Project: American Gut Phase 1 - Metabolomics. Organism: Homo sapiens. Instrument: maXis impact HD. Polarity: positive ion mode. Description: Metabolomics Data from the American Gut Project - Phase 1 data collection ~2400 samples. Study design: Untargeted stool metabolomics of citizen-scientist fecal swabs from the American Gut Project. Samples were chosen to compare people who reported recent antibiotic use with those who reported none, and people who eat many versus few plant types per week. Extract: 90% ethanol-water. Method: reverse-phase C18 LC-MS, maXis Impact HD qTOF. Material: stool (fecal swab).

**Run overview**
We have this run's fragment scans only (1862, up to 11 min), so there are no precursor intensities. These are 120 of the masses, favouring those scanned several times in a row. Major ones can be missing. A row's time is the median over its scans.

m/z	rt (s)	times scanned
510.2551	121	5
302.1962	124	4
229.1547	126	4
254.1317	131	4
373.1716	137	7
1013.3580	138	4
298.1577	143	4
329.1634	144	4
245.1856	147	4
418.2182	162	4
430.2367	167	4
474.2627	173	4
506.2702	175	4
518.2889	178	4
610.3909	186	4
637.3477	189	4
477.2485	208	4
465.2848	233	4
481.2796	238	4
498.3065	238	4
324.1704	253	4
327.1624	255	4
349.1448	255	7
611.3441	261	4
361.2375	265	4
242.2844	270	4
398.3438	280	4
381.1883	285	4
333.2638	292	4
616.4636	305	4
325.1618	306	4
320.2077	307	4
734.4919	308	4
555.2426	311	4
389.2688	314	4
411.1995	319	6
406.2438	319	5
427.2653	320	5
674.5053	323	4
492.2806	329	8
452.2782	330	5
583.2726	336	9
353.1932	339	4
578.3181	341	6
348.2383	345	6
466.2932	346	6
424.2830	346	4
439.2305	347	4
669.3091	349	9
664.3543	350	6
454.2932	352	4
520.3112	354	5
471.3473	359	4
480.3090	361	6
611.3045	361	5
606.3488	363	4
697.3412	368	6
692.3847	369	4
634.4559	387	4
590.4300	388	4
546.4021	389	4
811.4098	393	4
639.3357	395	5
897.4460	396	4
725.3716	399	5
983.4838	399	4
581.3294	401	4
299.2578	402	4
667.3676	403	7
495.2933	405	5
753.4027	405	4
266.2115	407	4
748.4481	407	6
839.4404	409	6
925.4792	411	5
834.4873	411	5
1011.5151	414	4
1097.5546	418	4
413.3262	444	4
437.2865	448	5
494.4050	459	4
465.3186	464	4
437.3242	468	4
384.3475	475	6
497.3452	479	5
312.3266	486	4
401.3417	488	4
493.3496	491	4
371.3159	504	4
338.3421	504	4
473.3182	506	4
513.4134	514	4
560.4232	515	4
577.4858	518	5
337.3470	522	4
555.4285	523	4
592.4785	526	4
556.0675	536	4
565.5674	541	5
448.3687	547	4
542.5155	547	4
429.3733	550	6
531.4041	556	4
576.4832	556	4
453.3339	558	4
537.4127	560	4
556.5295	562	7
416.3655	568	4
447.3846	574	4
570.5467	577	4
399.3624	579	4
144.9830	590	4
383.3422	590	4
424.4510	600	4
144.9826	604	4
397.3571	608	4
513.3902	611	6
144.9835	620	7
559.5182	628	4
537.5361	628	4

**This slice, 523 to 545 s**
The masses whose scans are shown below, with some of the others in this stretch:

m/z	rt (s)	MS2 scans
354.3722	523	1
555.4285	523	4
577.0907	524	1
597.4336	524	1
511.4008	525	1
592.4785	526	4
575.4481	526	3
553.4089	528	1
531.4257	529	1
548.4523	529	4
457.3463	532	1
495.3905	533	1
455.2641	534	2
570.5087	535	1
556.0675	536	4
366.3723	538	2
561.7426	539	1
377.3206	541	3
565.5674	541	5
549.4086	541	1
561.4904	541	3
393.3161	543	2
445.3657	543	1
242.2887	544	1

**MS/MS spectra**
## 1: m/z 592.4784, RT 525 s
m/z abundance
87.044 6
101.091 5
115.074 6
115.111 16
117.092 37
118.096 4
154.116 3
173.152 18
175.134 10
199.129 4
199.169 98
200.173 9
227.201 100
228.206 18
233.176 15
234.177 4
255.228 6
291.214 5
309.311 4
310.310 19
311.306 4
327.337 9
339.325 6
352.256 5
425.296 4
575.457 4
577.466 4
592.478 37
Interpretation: Best ion formula, uncertain: C32H66NO8+. This ion alone may not settle the call. Estimated probability 0.50.
Peaks: 592.478 = C32H66NO8+ (precursor); 339.325 = C22H43O2+; 310.310 = C20H40NO+; 233.176 = C15H23NO+•; 227.201 = C14H27O2+; 199.169 = C12H23O2+; 175.134 = C9H19O3+; 173.152 = C10H21O2+; 117.092 = C6H13O2+; 115.111 = C7H15O+; 115.074 = C6H11O2+; 87.044 = C4H7O2+

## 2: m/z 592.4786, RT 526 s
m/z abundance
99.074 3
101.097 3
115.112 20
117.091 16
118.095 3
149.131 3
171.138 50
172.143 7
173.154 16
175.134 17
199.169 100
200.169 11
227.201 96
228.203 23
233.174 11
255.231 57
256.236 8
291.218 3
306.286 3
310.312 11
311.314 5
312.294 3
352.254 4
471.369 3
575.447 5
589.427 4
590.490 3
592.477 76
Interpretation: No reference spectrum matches. Formula candidates: C32H66NO8+, score 0.62. If C32H66NO8+: fragments: 575.447 C32H63O8+, 255.231 C16H31O2+, 233.174 C12H25O4+, 227.201 C14H27O2+, 199.169 C12H23O2+, 175.134 C9H19O3+, 173.154 C10H21O2+, 171.138 C10H19O2+, 117.091 C6H13O2+, 115.112 C7H15O+.

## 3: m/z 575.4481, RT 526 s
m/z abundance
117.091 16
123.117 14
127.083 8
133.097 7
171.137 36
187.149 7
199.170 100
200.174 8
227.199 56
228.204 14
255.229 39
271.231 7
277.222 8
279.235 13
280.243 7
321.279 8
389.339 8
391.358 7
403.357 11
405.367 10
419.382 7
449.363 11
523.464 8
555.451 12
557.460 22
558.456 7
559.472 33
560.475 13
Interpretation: Best ion formula, uncertain: C32H63O8+. This scan alone may not settle the call.

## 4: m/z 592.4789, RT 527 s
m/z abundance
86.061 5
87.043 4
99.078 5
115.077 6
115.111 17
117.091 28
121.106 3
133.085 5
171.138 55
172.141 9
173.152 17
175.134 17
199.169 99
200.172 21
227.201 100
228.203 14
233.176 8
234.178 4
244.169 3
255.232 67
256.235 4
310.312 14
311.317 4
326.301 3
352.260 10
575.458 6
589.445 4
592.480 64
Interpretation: Best ion formula, uncertain: C32H66NO8+. This ion alone may not settle the call. Estimated probability 0.50.
Peaks: 592.480 = C32H66NO8+ (precursor); 310.312 = C20H40NO+; 255.232 = C16H31O2+; 227.201 = C14H27O2+; 199.169 = C12H23O2+; 175.134 = C12H17N+•; 171.138 = C10H19O2+; 117.091 = C6H13O2+; 115.111 = C7H15O+; 87.043 = C4H7O2+

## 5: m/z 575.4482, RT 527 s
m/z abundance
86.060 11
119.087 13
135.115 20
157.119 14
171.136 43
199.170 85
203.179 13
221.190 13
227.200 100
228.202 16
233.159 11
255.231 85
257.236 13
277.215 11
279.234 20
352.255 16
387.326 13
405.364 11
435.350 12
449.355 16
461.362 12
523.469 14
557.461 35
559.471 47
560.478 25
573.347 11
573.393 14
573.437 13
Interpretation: Best ion formula, uncertain: C32H63O8+. This scan alone may not settle the call.

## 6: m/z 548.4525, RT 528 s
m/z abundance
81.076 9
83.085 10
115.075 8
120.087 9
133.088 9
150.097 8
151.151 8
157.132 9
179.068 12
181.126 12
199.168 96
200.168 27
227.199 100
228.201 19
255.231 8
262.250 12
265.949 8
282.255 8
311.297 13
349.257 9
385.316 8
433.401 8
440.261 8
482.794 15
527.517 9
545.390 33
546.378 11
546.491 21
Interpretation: Best ion formula, uncertain: C30H62NO7+. Estimated probability 0.84.
Peaks: 433.401 = C29H53O2+; 349.257 = C18H37O6+; 255.231 = C16H31O2+; 227.199 = C14H27O2+; 199.168 = C12H23O2+; 115.075 = C6H11O2+; 83.085 = C6H11+

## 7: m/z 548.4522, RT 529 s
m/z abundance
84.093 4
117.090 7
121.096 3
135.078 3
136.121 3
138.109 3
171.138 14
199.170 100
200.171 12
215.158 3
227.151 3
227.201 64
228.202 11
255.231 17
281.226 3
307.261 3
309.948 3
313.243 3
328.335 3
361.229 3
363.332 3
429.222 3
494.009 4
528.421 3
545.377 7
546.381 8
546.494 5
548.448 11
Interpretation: [M+NH4]+ of C30H58O7; a weak lead is CCCCCCCCCCCC(=O)OCCOCCOCCOCCOC(=O)CCCCCCCCC or something close to it. Estimated probability 0.52.
Peaks: 548.448 = C30H62NO7+ (precursor); 255.231 = C16H31O2+; 227.201 = C14H27O2+; 199.170 = C12H23O2+; 171.138 = C10H19O2+; 117.090 = C6H13O2+

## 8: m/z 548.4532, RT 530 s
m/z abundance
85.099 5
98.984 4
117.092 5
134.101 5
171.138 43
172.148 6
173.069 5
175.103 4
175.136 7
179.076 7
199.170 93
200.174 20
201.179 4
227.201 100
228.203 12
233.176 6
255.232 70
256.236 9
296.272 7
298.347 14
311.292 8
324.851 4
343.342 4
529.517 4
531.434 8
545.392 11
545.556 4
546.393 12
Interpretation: [M+NH4]+ of C30H58O7; a weak lead is CCCCCCCCCCCC(=O)OCCOCCOCCOCCOC(=O)CCCCCCCCC or something close to it. Estimated probability 0.53.
Peaks: 298.347 = C20H44N+; 255.232 = C16H31O2+; 233.176 = C12H25O4+; 227.201 = C14H27O2+; 199.170 = C12H23O2+; 171.138 = C10H19O2+; 117.092 = C6H13O2+

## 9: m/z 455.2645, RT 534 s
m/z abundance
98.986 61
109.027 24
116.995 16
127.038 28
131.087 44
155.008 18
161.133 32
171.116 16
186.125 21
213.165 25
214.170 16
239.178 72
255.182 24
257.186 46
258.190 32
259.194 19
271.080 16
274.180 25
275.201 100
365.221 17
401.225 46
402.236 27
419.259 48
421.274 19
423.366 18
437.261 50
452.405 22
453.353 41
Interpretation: Best ion formula, uncertain: C24H39O8+. Some main peaks are unassigned, so the spectrum may be mixed.

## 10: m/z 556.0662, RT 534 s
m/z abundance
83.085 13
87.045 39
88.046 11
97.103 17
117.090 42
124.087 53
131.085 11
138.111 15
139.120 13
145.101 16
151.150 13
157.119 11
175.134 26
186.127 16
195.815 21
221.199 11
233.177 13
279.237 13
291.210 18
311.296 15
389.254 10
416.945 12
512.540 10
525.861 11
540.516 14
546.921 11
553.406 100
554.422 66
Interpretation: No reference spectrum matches. No confident formula. Small ions: 145.101 C11H13+, 131.085 C10H11+, 83.085 C6H11+.

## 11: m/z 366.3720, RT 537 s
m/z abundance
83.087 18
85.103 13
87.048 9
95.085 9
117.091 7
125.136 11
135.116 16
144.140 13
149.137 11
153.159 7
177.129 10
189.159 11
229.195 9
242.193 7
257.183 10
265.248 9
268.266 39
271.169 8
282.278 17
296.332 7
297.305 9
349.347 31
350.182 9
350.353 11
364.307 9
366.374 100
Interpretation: Best ion formula, uncertain: C24H48NO+. This scan alone may not settle the call.

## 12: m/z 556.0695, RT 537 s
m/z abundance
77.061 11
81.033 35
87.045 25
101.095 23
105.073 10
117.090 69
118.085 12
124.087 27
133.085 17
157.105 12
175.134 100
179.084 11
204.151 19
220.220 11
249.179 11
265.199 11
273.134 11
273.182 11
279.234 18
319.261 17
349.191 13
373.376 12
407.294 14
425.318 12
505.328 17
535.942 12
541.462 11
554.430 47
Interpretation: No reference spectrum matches. No confident formula. Small ions: 118.085 C5H12NO2+.

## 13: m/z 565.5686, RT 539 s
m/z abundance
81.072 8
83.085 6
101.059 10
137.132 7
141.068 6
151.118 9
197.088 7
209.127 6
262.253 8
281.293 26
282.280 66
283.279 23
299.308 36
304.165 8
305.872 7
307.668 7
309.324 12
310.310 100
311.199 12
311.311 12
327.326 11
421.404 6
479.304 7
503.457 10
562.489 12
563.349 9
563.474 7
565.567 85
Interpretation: [M+H]+ of C36H72N2O2; a weak lead is N-[2-(hexadecanoylamino)ethyl]octadecanamide, CCCCCCCCCCCCCCCCCC(=O)NCCNC(=O)CCCCCCCCCCCCCCC or something close to it. This scan alone may not settle the call. Estimated probability 0.69.
Peaks: 565.567 = C36H73N2O2+ (precursor); 421.404 = C28H53O2+; 327.326 = C21H43O2+; 310.310 = C20H40NO+; 282.280 = C18H36NO+; 281.293 = C18H37N2+; 262.253 = C18H32N+; 137.132 = C10H17+; 101.059 = C5H9O2+; 83.085 = C6H11+

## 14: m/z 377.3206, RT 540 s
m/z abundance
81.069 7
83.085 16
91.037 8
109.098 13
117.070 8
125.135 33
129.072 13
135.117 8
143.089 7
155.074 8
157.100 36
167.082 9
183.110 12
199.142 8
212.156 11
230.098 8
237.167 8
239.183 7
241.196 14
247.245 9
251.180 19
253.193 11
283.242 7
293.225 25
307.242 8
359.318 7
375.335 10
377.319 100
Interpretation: The ion is C28H41+. This scan alone may not settle the call.

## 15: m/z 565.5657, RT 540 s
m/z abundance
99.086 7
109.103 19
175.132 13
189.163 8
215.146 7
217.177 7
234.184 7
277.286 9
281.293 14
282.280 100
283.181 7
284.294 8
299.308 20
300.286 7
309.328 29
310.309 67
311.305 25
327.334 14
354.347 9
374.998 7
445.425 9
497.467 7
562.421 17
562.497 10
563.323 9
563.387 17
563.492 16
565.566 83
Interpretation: Best ion formula, uncertain: C36H73N2O2+. Estimated probability 0.82.
Peaks: 565.566 = C36H73N2O2+ (precursor); 311.305 = C19H39N2O+; 310.309 = C20H40NO+; 284.294 = C18H38NO+; 282.280 = C18H36NO+; 281.293 = C18H37N2+; 234.184 = C15H24NO+; 189.163 = C14H21+
Structure candidates for C36H72N2O2 [M+H]+, most likely first: N-[2-(hexadecanoylamino)ethyl]octadecanamide, CCCCCCCCCCCCCCCCCC(=O)NCCNC(=O)CCCCCCCCCCCCCCC (0.29); N-[4-(hexadecanoylamino)butyl]hexadecanamide, CCCCCCCCCCCCCCCC(=O)NCCCCNC(=O)CCCCCCCCCCCCCCC (0.08); 2-[2-(octadecanoylamino)ethyl]hexadecanamide, CCCCCCCCCCCCCCCCCC(=O)NCCC(CCCCCCCCCCCCCC)C(N)=O (0.03); not listed (0.60)

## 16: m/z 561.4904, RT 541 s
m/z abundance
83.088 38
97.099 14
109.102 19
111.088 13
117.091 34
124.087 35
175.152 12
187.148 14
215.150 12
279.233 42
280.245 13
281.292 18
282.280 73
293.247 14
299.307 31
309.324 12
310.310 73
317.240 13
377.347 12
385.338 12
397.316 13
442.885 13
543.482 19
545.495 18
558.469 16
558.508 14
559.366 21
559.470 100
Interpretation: Best ion formula, uncertain: C36H65O4+. This scan alone may not settle the call.

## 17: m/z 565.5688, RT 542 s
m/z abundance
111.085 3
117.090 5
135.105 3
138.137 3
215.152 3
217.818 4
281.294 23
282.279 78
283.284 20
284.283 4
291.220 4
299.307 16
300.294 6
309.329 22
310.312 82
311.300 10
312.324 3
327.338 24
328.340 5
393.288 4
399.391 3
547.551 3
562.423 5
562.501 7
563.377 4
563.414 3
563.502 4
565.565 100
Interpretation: The ion is C36H73N2O2+. This scan alone may not settle the call.

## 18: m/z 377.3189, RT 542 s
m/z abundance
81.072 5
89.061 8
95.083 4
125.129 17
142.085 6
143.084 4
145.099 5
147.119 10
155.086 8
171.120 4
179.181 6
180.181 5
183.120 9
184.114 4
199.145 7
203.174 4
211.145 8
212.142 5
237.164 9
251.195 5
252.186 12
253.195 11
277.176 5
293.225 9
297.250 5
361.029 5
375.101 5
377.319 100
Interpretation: Best ion formula, uncertain: C28H41+.

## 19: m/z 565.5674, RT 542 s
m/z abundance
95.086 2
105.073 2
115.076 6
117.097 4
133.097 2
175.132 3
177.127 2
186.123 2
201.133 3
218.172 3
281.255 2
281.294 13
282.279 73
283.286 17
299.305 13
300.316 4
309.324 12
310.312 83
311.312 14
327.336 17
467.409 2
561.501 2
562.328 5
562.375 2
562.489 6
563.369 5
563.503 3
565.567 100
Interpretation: [M+H]+ of C36H72N2O2; probably N-[2-(hexadecanoylamino)ethyl]octadecanamide, CCCCCCCCCCCCCCCCCC(=O)NCCNC(=O)CCCCCCCCCCCCCCC or a near isomer. Estimated probability 0.72.
Peaks: 565.567 = C36H73N2O2+ (precursor); 327.336 = C20H43N2O+; 310.312 = C20H40NO+; 299.305 = C18H39N2O+; 282.279 = C18H36NO+; 281.294 = C18H37N2+

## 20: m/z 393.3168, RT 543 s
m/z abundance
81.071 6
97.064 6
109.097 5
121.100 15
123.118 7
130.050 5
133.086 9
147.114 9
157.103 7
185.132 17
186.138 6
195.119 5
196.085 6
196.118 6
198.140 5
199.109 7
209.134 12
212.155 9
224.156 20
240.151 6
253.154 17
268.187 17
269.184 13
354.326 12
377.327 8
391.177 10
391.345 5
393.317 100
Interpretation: Best ion formula, uncertain: C28H41O+. This scan alone may not settle the call.

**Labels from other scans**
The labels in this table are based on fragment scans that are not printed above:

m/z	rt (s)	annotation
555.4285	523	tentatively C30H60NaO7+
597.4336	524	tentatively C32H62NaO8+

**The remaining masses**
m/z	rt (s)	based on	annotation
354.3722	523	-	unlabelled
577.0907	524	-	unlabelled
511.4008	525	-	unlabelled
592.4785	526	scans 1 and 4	tentatively C32H66NO8+
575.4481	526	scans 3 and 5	tentatively C32H63O8+
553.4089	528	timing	probably [M+Na]+ of the molecule that gives 548.4523 (tentatively CCCCCCCCCCCC(=O)OCCOCCOCCOCCOC(=O)CCCCCCCCC or an isomer), usually a lab contaminant
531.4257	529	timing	probably [M+H]+ of the molecule that gives 548.4523 (tentatively CCCCCCCCCCCC(=O)OCCOCCOCCOCCOC(=O)CCCCCCCCC or an isomer), usually a lab contaminant
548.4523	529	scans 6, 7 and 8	tentatively CCCCCCCCCCCC(=O)OCCOCCOCCOCCOC(=O)CCCCCCCCC or an isomer, C30H58O7 [M+NH4]+, usually a lab contaminant
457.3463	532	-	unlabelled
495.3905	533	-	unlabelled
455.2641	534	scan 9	tentatively C24H39O8+ (the spectrum may be mixed)
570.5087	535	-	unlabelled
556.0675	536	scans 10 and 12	unlabelled
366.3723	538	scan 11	tentatively C24H48NO+
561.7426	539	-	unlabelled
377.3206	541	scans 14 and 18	probably C28H41+
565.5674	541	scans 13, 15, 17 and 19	likely N-[2-(hexadecanoylamino)ethyl]octadecanamide or an isomer, C36H72N2O2 [M+H]+, usually a lab contaminant
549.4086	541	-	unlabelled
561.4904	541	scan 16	tentatively C36H65O4+
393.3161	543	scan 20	tentatively C28H41O+
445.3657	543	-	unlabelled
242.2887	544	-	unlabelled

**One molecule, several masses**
- At 529 s, 3 masses probably come from one molecule, tentatively CCCCCCCCCCCC(=O)OCCOCCOCCOCCOC(=O)CCCCCCCCC or an isomer (C30H58O7), usually a lab contaminant: 548.4523 [M+NH4]+, 531.4257 [M+H]+ and 553.4089 [M+Na]+.